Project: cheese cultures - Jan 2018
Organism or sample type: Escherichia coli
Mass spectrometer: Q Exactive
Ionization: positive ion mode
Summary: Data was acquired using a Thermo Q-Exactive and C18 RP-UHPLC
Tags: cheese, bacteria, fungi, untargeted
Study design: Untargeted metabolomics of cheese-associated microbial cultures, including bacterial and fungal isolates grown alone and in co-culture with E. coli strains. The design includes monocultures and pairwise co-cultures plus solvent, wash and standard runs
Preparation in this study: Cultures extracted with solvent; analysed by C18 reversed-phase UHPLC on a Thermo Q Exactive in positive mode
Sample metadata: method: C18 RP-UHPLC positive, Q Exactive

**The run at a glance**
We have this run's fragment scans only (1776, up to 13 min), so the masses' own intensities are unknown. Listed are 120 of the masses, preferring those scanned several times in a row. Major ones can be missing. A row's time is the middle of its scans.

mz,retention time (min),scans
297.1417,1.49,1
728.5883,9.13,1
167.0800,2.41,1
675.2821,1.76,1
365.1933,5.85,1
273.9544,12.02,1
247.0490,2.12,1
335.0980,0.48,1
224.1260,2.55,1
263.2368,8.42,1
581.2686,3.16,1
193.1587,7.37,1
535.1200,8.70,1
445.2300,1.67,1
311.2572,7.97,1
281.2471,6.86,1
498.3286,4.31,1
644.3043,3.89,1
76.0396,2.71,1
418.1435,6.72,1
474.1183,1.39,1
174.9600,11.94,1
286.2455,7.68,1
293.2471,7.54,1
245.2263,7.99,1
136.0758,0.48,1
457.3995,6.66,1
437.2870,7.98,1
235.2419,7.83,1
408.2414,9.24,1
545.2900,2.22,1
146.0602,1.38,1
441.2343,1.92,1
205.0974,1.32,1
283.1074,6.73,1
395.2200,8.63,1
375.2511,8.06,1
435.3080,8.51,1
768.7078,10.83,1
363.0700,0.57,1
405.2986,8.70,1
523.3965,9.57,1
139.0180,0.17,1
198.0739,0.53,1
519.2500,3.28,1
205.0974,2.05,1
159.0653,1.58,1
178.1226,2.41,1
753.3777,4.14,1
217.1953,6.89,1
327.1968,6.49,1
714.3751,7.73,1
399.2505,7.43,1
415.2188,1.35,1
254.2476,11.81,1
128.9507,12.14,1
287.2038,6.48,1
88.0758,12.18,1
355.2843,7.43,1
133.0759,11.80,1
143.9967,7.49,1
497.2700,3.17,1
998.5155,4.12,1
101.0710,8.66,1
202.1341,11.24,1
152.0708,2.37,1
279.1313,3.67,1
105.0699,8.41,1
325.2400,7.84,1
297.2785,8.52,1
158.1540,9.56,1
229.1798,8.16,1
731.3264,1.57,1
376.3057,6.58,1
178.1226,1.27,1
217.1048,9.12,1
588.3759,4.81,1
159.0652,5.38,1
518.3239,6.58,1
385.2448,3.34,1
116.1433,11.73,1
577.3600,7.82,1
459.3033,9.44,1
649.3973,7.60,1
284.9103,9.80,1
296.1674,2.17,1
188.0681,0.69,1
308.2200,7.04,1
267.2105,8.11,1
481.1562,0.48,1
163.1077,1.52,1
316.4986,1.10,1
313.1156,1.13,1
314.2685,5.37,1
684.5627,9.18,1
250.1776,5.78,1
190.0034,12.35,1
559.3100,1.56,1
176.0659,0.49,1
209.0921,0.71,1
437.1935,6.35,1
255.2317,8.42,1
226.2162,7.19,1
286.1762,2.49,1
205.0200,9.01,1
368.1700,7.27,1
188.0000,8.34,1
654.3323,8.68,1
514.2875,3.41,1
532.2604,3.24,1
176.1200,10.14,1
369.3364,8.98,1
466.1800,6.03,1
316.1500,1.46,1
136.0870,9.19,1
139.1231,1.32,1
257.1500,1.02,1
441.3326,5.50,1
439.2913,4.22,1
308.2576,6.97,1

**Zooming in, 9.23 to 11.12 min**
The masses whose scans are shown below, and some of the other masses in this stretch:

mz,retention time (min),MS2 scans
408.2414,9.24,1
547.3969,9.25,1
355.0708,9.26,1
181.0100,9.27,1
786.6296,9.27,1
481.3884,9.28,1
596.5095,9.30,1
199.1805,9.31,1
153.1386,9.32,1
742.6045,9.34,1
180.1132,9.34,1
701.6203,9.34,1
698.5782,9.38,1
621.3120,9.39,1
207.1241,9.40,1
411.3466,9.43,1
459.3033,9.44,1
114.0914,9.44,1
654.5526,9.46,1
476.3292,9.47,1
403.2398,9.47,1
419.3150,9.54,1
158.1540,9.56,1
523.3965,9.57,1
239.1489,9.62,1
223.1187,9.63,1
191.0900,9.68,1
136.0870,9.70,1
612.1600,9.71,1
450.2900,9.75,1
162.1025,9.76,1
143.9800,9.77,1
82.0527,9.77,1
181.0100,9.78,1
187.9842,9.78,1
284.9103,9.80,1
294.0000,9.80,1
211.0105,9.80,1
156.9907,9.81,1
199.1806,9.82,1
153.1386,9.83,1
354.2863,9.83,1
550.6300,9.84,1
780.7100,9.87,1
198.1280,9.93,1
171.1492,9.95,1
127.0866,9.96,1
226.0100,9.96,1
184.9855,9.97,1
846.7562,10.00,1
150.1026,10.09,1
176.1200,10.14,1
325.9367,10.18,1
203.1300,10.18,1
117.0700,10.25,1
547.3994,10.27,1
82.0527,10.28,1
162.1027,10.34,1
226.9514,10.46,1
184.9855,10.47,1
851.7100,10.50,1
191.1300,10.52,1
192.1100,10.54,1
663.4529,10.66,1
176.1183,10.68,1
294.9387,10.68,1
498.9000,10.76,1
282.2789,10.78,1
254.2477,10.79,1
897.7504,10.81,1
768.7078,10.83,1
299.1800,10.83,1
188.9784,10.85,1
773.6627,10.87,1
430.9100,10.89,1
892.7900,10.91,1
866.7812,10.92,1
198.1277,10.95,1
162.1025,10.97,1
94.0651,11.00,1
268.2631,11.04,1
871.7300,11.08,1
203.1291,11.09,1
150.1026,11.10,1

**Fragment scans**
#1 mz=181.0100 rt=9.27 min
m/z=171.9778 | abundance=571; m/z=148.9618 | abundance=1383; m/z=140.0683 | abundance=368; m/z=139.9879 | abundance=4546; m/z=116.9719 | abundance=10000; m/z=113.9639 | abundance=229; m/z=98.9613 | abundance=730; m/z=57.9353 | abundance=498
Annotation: Likely inorganic or metal-containing ion.

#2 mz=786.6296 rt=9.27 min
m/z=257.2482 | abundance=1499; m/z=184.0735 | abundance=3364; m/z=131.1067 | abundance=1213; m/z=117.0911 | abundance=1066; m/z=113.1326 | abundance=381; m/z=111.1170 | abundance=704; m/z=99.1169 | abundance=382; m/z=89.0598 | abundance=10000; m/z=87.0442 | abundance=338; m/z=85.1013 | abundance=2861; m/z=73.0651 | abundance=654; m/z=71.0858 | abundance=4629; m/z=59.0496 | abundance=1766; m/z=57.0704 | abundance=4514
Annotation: By mass alone: 131.1067 C7H15O2+, 117.0911 C6H13O2+, 111.1170 C8H15+, 89.0598 C4H9O2+, 85.1013 C6H13+, 73.0651 C4H9O+, 71.0858 C5H11+, 59.0496 C3H7O+, 57.0704 C4H9+. Often a marker: 89.0598 (polyethylene glycol unit); isomers are possible.

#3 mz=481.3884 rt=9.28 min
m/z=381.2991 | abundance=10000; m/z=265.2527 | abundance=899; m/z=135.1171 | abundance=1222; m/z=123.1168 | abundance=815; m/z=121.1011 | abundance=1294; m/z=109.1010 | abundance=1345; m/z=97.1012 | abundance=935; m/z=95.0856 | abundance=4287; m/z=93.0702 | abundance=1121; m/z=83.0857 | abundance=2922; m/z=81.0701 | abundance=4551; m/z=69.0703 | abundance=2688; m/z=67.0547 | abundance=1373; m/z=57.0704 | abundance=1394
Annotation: Best ion formula, uncertain: C29H53O5+.
Assigned peaks: 57.0704 C4H9+; 67.0547 C5H7+; 69.0703 C5H9+; 81.0701 C6H9+; 83.0857 C6H11+; 93.0702 C7H9+; 95.0856 C7H11+; 97.1012 C7H13+; 109.1010 C8H13+; 121.1011 C9H13+; 123.1168 C9H15+; 135.1171 C10H15+; 265.2527 C18H33O+; 381.2991 C23H41O4+

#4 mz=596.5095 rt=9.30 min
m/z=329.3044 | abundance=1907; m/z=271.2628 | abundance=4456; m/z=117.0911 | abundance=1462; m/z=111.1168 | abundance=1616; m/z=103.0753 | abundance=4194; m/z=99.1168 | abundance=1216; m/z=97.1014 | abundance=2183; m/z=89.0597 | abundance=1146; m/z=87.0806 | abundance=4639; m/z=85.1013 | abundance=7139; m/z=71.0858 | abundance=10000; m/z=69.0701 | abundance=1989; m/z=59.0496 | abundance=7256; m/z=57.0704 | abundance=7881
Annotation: [M+NH4]+ of C32H66O8; a weak lead is CCCCCCCCCCCCCOCC(C)OCC(C)OCC(C)OCC(C)OCC(C)OCCOCCO or something close to it. Class: Organooxygen compounds.
Assigned peaks: 57.0704 C4H9+; 59.0496 C3H7O+; 69.0701 C5H9+; 71.0858 C5H11+; 85.1013 C6H13+; 87.0806 C5H11O+; 97.1014 C7H13+; 99.1168 C7H15+; 103.0753 C5H11O2+; 111.1168 C8H15+; 117.0911 C6H13O2+; 271.2628 C17H35O2+
Ranked candidates for C32H66O8 [M+NH4]+: CCCCCCCCCCCCCOCC(C)OCC(C)OCC(C)OCC(C)OCC(C)OCCOCCO: 25%; CCCCCCCCCCCCCCOCC(C)OCC(C)OCC(C)OCC(C)OCCOCCOCCO: 3%; not listed: 72%

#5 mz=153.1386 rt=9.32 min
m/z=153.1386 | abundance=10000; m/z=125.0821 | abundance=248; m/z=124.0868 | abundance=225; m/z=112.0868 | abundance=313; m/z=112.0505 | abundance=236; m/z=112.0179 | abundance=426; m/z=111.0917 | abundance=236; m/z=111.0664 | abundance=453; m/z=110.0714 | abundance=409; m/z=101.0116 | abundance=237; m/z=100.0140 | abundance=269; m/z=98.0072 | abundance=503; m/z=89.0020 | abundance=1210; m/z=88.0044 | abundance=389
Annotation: Best ion formula, uncertain: C9H17N2+. Another ion of the same compound would help confirm this.

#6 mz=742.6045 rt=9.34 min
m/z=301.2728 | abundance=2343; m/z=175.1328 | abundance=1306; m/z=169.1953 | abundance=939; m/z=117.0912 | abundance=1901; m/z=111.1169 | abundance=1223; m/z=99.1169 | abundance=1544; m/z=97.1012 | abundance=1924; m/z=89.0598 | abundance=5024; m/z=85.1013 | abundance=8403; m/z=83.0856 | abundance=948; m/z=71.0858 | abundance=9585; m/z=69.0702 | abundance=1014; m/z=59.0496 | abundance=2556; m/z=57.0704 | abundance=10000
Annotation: Likely formula C39H80O11 ([M+NH4]+, ion C39H84NO11+). Class: Organooxygen compounds.
Assigned peaks: 57.0704 C4H9+; 59.0496 C3H7O+; 69.0702 C5H9+; 71.0858 C5H11+; 83.0856 C6H11+; 85.1013 C6H13+; 97.1012 C7H13+; 99.1169 C7H15+; 111.1169 C8H15+; 117.0912 C6H13O2+; 169.1953 C12H25+; 175.1328 C9H19O3+; 301.2728 C18H37O3+
Ranked candidates for C39H80O11 [M+NH4]+: CCCCCCCCCCCCOCCOCCOCCOCCOCCOCCOCCOCCOCCOCCOCCCCCCC: 5%; CCCCCCCCCCCCOCCOCCOCCOCC(C)OCC(C)OCC(C)OCC(C)OCC(C)OCC(C)OCC(C)O (in silico): 5%; CCCCCCCCCCCCOCC(C)OCC(C)OCC(C)OCC(C)OCC(C)OCC(C)OCC(C)OCCOCCOCCO (in silico): 3%; not listed: 87%

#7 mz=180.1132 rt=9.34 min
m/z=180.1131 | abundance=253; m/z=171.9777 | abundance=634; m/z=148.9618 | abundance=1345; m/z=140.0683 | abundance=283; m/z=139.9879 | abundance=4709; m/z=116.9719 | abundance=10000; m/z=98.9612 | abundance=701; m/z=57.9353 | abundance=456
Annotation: Best ion formula, uncertain: C9H14N3O+. Another ion of the same compound would help confirm this. Much of the strong signal is not assigned to this ion.

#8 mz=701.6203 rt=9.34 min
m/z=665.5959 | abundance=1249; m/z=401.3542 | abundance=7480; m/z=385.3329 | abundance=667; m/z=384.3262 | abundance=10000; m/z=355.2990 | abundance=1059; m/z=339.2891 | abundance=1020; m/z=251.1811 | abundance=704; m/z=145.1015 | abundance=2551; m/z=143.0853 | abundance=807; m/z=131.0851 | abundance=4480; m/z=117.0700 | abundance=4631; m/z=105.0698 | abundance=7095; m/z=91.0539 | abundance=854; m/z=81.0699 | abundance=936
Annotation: [M+H]+ of C44H80N2O4; a weak lead is CCCCCCC(O)CCCCCCCCCCC(=O)NCc1cccc(CNC(=O)CCCCCCCCCCC(O)CCCCCC)c1 or something close to it. Class: Fatty Acyls.
Assigned peaks: 81.0699 C6H9+; 91.0539 C7H7+; 105.0698 C8H9+; 117.0700 C9H9+; 131.0851 C10H11+; 143.0853 C11H11+; 145.1015 C11H13+; 339.2891 C21H39O3+; 355.2990 C25H39O+; 384.3262 C26H42NO+; 385.3329 C23H45O4+; 401.3542 C26H45N2O+; 665.5959 C44H77N2O2+ loss of 2 H2O

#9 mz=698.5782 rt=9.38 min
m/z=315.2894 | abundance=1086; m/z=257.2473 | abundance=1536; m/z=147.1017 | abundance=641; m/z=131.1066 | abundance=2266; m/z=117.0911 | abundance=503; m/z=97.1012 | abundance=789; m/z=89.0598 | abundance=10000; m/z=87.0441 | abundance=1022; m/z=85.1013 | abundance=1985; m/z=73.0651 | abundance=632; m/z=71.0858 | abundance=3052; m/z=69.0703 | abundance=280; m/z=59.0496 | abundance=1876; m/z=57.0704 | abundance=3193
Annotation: [M+NH4]+ of C37H76O10; a weak lead is CCCCCCCCCCCCCCOCC(C)OCC(C)OCC(C)OCC(C)OCC(C)OCCOCCOCCOCCO or something close to it. Class: Organooxygen compounds.
Assigned peaks: 57.0704 C4H9+; 59.0496 C3H7O+; 71.0858 C5H11+; 73.0651 C4H9O+; 85.1013 C6H13+; 87.0441 C4H7O2+; 97.1012 C7H13+; 117.0911 C6H13O2+; 131.1066 C7H15O2+; 147.1017 C7H15O3+; 257.2473 C16H33O2+; 315.2894 C19H39O3+

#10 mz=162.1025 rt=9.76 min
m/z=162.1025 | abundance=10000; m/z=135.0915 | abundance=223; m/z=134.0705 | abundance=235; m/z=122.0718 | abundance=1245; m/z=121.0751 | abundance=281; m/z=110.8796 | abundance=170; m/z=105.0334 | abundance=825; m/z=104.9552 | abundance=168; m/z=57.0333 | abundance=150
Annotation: Likely formula C9H11N3 ([M+H]+, ion C9H12N3+).
Assigned peaks: 121.0751 C7H9N2+ loss of C2H3N; 122.0718 C6H8N3+ loss of C3H4; 134.0705 C7H8N3+ loss of C2H4; 135.0915 C8H11N2+ loss of HCN; 162.1025 precursor
Ranked candidates for C9H11N3 [M+H]+: 6-prop-1-en-2-yl-5,7-dihydropyrrolo[3,4-b]pyrazine, C=C(C)N1Cc2nccnc2C1: 10%; N,6-dimethyl-N-prop-2-ynylpyrimidin-4-amine, C#CCN(C)c1cc(C)ncn1: 4%; 2,5,7-trimethylpyrazolo[1,5-a]pyrimidine, Cc1cc(C)n2nc(C)cc2n1: 3%; not listed: 83%

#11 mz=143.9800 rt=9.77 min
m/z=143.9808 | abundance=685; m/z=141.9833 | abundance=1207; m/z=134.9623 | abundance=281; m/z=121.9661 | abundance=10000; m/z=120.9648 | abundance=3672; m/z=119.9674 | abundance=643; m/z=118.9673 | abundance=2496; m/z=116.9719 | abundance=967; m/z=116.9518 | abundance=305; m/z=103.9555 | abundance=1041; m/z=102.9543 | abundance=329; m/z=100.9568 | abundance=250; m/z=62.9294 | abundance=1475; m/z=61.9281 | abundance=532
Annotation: Likely inorganic or metal-containing ion.

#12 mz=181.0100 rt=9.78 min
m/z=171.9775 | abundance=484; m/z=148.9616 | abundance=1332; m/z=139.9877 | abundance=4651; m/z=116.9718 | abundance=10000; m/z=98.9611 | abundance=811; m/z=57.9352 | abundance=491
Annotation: Likely inorganic or metal-containing ion.

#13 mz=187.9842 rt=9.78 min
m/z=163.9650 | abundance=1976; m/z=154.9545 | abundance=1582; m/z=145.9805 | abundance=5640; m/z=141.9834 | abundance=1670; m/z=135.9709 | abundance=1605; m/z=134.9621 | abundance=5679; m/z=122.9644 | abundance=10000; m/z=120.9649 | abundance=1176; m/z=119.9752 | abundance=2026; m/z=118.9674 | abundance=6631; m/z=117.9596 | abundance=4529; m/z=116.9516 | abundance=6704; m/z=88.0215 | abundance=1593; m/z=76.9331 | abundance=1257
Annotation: Likely inorganic or metal-containing ion.

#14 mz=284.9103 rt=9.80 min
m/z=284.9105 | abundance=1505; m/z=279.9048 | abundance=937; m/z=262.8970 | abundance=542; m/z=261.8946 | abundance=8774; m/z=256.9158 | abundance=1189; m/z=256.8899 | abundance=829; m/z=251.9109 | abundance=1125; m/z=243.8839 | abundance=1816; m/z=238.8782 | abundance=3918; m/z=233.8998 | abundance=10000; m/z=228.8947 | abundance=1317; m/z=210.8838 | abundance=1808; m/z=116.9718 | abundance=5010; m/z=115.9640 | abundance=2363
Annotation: Likely inorganic or metal-containing ion.

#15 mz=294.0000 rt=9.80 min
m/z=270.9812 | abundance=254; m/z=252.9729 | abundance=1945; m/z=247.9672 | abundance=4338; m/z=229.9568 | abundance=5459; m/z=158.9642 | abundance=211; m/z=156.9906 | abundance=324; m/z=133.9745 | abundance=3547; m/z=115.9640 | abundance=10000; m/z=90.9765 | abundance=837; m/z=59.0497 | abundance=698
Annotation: Likely inorganic or metal-containing ion.

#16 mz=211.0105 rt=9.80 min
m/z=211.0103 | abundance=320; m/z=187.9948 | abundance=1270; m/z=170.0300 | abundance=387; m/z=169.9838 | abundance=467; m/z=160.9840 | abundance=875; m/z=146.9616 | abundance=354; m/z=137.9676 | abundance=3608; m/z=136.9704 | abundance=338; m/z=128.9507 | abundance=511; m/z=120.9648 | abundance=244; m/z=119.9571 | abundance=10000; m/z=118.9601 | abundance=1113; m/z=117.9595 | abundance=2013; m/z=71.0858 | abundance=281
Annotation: Likely inorganic or metal-containing ion.

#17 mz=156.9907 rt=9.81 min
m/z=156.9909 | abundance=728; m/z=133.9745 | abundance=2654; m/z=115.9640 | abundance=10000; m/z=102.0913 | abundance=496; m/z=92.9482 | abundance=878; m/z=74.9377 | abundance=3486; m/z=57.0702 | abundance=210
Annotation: Likely inorganic or metal-containing ion.

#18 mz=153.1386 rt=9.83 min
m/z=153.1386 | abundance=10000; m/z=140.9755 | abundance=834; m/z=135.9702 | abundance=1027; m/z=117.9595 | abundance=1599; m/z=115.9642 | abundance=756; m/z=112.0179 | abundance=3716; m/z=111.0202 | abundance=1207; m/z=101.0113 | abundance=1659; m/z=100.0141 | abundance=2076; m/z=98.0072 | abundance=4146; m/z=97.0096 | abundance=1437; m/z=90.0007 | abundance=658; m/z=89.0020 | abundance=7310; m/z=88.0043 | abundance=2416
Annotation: Composition C9H17N2+; not identified further. Another ion of the same compound would help confirm this. Much of the strong signal is not assigned to this ion.

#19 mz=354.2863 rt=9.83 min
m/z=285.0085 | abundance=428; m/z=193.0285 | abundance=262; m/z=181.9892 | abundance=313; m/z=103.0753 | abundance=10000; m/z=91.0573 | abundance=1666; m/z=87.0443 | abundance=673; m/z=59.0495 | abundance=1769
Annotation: Likely formula C17H36O6 ([M+NH4]+, ion C17H40NO6+). Class: Organooxygen compounds.
Assigned peaks: 59.0495 C3H7O+; 87.0443 C4H7O2+; 103.0753 C5H11O2+
Ranked candidates for C17H36O6 [M+NH4]+: CCCCOCCOCCOCOCCOCCOCCCC: 21%; CCCCCCOCCOCCOCCOCCOCCOC: 7%; not listed: 72%

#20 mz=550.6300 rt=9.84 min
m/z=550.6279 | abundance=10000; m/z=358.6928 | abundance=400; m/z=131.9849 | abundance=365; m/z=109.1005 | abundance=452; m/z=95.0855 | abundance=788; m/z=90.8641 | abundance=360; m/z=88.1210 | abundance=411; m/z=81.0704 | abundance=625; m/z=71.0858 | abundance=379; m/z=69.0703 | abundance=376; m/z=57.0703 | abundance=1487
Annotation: Best ion formula, uncertain: C38H80N+.

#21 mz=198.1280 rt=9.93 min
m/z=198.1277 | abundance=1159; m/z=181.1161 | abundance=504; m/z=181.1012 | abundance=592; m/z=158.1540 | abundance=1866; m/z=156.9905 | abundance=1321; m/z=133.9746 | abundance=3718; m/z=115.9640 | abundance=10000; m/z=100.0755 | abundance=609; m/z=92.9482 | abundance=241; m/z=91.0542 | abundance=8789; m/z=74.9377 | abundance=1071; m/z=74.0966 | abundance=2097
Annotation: Composition C14H16N+; not identified further. Much of the strong signal is not assigned to this ion.

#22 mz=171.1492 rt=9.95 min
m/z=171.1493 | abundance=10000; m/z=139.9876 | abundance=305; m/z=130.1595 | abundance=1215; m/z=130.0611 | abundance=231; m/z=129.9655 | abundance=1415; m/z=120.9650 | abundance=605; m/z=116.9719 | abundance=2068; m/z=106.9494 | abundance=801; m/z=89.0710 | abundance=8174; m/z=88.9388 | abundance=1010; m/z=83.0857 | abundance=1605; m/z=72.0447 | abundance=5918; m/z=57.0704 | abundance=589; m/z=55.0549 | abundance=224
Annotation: Tentatively 3-Cyclohexyl-1,1-dimethylurea, CN(C)C(=O)NC1CCCCC1 (C9H18N2O, [M+H]+).
Assigned peaks: 57.0704 C4H9+; 72.0447 C3H6NO+ loss of C6H13N; 83.0857 C6H11+ loss of C3H8N2O; 89.0710 C3H9N2O+ loss of C6H10; 171.1493 precursor
Ranked candidates for C9H18N2O [M+H]+: 3-Cyclohexyl-1,1-dimethylurea, CN(C)C(=O)NC1CCCCC1: 53%; not listed: 47%

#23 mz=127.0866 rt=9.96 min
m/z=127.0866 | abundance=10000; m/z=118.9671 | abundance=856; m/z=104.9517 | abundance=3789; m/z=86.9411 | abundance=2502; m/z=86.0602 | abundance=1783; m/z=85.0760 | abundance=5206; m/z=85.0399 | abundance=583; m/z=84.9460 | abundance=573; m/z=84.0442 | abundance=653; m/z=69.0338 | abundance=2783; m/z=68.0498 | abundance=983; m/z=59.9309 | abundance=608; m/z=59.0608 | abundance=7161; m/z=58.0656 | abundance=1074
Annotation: Likely formula C6H10N2O ([M+H]+, ion C6H11N2O+).
Assigned peaks: 58.0656 C3H8N+ loss of C3H3NO; 59.0608 C2H7N2+ loss of C4H4O; 68.0498 C4H6N+ loss of C2H5NO; 69.0338 C4H5O+ loss of C2H6N2; 84.0442 C4H6NO+ loss of C2H5N; 85.0399 C3H5N2O+ loss of C3H6; 85.0760 C4H9N2+ loss of C2H2O; 86.0602 C4H8NO+ loss of C2H3N; 127.0866 precursor
Ranked candidates for C6H10N2O [M+H]+: 2,4-dimethyl-4,5-dihydro-1H-pyrimidin-6-one, CC1=NC(C)CC(=O)N1: 45%; 2-methyl-1,4,5,6-tetrahydro-1,3-diazepin-7-one, CC1=NCCCC(=O)N1: 6%; not listed: 49%

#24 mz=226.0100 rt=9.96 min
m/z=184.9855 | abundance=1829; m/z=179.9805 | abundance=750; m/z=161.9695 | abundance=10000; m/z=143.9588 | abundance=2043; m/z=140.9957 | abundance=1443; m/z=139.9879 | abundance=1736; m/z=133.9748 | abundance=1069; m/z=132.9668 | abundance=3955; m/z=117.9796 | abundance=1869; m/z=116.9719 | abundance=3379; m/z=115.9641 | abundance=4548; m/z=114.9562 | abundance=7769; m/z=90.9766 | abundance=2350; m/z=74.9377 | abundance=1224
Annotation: Likely inorganic or metal-containing ion.

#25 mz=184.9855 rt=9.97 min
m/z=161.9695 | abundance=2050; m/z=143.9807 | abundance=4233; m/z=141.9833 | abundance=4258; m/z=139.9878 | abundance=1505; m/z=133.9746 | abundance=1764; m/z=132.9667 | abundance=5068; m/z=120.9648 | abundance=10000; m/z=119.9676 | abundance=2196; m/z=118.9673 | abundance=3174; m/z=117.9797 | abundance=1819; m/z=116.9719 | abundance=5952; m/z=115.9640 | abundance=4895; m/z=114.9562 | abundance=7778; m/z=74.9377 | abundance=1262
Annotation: Likely inorganic or metal-containing ion.

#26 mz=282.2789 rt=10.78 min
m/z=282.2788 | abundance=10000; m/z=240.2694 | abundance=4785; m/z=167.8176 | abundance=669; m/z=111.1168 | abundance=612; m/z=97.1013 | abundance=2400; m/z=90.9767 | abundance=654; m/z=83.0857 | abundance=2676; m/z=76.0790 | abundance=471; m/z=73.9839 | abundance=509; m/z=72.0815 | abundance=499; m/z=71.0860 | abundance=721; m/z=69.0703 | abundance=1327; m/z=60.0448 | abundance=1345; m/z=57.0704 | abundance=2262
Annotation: Composition C18H36NO+; not identified further.
Assigned peaks: 57.0704 C4H9+; 60.0448 C2H6NO+; 69.0703 C5H9+; 71.0860 C5H11+; 72.0815 C4H10N+; 83.0857 C6H11+; 97.1013 C7H13+; 111.1168 C8H15+; 240.2694 C16H34N+ loss of C2H2O; 282.2788 precursor

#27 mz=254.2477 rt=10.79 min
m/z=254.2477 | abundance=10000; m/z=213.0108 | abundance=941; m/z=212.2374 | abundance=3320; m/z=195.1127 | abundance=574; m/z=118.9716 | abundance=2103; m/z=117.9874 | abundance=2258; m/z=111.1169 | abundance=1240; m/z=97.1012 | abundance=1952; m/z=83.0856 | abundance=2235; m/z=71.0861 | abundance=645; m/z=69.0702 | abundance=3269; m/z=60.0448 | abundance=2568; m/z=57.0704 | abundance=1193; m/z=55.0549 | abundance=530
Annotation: Composition C16H32NO+; not identified further.
Assigned peaks: 55.0549 C4H7+; 57.0704 C4H9+; 60.0448 C2H6NO+; 69.0702 C5H9+; 71.0861 C5H11+; 83.0856 C6H11+; 97.1012 C7H13+; 111.1169 C8H15+; 212.2374 C14H30N+ loss of C2H2O; 254.2477 precursor
Ranked candidates: N-(3-hydroxytetradecan-2-yl)acetamide, CCCCCCCCCCCC(O)C(C)NC(C)=O as [M+H-H2O]+: 24%; N-[(Z)-tetradec-9-enyl]acetamide, CCCCC=CCCCCCCCCNC(C)=O as [M+H]+: 15%; not listed: 61%

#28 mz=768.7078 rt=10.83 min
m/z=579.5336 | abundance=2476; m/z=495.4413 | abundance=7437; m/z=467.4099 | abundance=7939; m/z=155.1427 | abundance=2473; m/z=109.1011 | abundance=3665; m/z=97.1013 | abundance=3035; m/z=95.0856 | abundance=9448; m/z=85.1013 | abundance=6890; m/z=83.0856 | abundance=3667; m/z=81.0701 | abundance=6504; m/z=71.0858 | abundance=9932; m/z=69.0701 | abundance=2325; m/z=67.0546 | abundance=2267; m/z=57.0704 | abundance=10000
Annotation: Lipid: TG 44:0 (C47H90O6, [M+NH4]+).
Assigned peaks: 57.0704 C4H9+; 67.0546 C5H7+; 69.0701 C5H9+; 71.0858 C5H11+; 81.0701 C6H9+; 83.0856 C6H11+; 85.1013 C6H13+; 95.0856 C7H11+; 97.1013 C7H13+; 109.1011 C8H13+; 155.1427 C10H19O+; 467.4099 C29H55O4+; 495.4413 C31H59O4+; 579.5336 C37H71O4+

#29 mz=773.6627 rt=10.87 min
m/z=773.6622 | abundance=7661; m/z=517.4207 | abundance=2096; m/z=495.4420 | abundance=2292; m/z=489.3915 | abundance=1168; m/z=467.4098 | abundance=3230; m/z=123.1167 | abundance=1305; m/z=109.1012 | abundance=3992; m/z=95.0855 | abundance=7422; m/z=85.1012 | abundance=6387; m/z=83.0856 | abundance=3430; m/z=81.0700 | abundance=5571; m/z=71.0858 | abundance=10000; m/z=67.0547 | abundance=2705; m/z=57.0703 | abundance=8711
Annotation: Comes out with scan 28, and together they fit one molecule, C47H90O6, as [M+NH4]+ there and [M+Na]+ here. The ion is then C47H90NaO6+.
Assigned peaks: 57.0703 C4H9+; 67.0547 C5H7+; 71.0858 C5H11+; 81.0700 C6H9+; 83.0856 C6H11+; 85.1012 C6H13+; 95.0855 C7H11+; 109.1012 C8H13+; 123.1167 C9H15+; 467.4098 C29H55O4+; 489.3915 C29H54NaO4+; 495.4420 C31H59O4+; 517.4207 C31H58NaO4+; 773.6622 precursor

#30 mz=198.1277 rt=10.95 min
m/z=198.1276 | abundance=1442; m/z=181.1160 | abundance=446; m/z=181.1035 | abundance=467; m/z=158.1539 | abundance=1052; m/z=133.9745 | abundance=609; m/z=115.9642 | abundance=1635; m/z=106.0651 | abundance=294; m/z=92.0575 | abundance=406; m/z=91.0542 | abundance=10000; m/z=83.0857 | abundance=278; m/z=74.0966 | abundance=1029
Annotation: Composition C14H16N+; not identified further. Class: Benzene and substituted derivatives.
Assigned peaks: 91.0542 C7H7+; 198.1276 precursor

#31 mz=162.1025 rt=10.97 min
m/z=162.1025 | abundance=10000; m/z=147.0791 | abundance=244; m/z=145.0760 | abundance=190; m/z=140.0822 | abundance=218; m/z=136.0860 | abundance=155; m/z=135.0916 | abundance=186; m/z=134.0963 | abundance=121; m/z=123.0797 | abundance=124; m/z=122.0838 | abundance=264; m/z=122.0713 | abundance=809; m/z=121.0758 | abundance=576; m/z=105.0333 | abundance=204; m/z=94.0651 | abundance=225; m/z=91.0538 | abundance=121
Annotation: Composition C9H12N3+; not identified further.
Assigned peaks: 91.0538 C7H7+ loss of C2H5N3; 94.0651 C6H8N+ loss of C3H4N2; 121.0758 C7H9N2+ loss of C2H3N; 122.0713 C6H8N3+ loss of C3H4; 122.0838 C7H10N2+•; 135.0916 C8H11N2+ loss of HCN; 136.0860 C7H10N3+ loss of C2H2; 145.0760 C9H9N2+ loss of NH3; 147.0791 C8H9N3+•; 162.1025 precursor

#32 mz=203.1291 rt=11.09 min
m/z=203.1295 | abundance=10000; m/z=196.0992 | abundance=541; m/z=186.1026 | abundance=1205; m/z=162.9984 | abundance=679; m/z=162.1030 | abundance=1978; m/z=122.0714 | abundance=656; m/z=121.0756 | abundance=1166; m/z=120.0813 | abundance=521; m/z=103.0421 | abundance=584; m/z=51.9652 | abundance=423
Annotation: Composition C11H15N4+; not identified further.
Assigned peaks: 103.0421 C7H5N+•; 120.0813 C8H10N+ loss of C3H5N3; 121.0756 C7H9N2+ loss of C4H6N2; 122.0714 C6H8N3+ loss of C5H7N; 162.1030 C9H12N3+ loss of C2H3N; 186.1026 C11H12N3+ loss of NH3; 203.1295 precursor

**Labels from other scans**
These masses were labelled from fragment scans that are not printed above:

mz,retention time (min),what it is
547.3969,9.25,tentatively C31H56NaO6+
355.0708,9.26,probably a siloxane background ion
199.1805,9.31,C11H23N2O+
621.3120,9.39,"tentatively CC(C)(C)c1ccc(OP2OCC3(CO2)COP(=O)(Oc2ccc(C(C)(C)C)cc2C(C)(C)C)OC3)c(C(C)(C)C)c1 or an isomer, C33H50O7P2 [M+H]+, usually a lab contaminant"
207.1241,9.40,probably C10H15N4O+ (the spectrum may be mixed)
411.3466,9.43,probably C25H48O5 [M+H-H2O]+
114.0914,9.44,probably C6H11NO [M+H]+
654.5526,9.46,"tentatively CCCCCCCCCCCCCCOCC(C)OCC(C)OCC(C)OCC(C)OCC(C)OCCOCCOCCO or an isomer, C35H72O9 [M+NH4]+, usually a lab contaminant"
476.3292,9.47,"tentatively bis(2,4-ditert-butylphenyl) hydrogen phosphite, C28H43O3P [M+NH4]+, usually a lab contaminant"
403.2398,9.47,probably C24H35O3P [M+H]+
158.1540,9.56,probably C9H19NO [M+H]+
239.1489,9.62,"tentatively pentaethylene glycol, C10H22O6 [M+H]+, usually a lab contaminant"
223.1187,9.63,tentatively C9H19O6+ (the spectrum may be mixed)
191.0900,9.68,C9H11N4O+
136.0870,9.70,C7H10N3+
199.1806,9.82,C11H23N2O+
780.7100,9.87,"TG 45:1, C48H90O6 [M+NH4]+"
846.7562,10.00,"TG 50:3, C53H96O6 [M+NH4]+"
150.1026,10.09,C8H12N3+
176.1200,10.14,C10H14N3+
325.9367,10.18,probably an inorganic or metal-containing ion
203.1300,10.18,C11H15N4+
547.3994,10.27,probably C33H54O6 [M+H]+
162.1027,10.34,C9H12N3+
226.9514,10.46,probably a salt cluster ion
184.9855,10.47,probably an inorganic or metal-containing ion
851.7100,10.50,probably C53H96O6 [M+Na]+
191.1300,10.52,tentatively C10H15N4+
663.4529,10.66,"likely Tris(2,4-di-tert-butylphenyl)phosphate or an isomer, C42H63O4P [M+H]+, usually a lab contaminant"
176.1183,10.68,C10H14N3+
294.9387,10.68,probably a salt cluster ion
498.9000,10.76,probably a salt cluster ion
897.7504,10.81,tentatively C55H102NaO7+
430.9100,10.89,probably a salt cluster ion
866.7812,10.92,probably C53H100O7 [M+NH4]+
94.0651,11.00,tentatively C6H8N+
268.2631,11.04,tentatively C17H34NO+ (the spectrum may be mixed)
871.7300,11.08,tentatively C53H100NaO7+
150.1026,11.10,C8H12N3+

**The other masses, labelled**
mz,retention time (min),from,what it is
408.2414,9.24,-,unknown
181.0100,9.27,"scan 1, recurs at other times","probably an inorganic or metal-containing ion (perhaps background, or a peak's tail)"
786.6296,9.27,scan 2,unknown
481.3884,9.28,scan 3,tentatively C29H53O5+
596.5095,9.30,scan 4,"tentatively CCCCCCCCCCCCCOCC(C)OCC(C)OCC(C)OCC(C)OCC(C)OCCOCCO or an isomer, C32H66O8 [M+NH4]+, usually a lab contaminant"
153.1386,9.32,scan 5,tentatively C9H17N2+
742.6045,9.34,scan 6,probably C39H80O11 [M+NH4]+
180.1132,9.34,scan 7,tentatively C9H14N3O+ (the spectrum may be mixed)
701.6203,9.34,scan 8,"tentatively CCCCCCC(O)CCCCCCCCCCC(=O)NCc1cccc(CNC(=O)CCCCCCCCCCC(O)CCCCCC)c1 or an isomer, C44H80N2O4 [M+H]+, usually a lab contaminant"
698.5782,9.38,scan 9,"tentatively CCCCCCCCCCCCCCOCC(C)OCC(C)OCC(C)OCC(C)OCC(C)OCCOCCOCCOCCO or an isomer, C37H76O10 [M+NH4]+, usually a lab contaminant"
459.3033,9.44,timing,"probably [M+H]+ of the molecule that gives 476.3292 (C28H43O3P), usually a lab contaminant"
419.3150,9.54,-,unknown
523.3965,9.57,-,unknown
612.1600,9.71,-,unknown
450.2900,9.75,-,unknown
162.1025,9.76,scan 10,probably C9H11N3 [M+H]+
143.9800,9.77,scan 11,probably an inorganic or metal-containing ion
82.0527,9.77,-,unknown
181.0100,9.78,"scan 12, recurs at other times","probably an inorganic or metal-containing ion (perhaps background, or a peak's tail)"
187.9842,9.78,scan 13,probably an inorganic or metal-containing ion
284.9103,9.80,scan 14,probably an inorganic or metal-containing ion
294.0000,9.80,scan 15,probably an inorganic or metal-containing ion
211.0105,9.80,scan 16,probably an inorganic or metal-containing ion
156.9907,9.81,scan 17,probably an inorganic or metal-containing ion
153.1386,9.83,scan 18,probably C9H17N2+ (the spectrum may be mixed)
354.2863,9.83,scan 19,probably C17H36O6 [M+NH4]+
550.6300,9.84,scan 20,tentatively C38H80N+
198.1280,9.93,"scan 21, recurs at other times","probably C14H16N+ (the spectrum may be mixed) (perhaps background, or a peak's tail)"
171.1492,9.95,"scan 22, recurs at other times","tentatively 3-Cyclohexyl-1,1-dimethylurea, C9H18N2O [M+H]+ (perhaps background, or a peak's tail)"
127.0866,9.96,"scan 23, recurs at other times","probably C6H10N2O [M+H]+ (perhaps background, or a peak's tail)"
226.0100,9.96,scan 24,probably an inorganic or metal-containing ion
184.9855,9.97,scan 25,probably an inorganic or metal-containing ion
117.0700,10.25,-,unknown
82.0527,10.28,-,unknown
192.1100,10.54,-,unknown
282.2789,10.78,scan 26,C18H36NO+
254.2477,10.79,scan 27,C16H32NO+
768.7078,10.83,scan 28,"TG 44:0, C47H90O6 [M+NH4]+"
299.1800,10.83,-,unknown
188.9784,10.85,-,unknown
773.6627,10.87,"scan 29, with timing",probably [M+Na]+ of the molecule that gives 768.7078 (TG 44:0)
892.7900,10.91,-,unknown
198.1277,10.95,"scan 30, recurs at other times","C14H16N+ (perhaps background, or a peak's tail)"
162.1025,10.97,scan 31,C9H12N3+
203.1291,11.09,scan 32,C11H15N4+

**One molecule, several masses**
- At 9.47 min, 2 masses probably come from one molecule, tentatively bis(2,4-ditert-butylphenyl) hydrogen phosphite (C28H43O3P), usually a lab contaminant: 476.3292 [M+NH4]+ and 459.3033 [M+H]+.
- At 10.83 min, 2 masses probably come from one molecule, TG 44:0 (C47H90O6): 768.7078 [M+NH4]+ and 773.6627 [M+Na]+.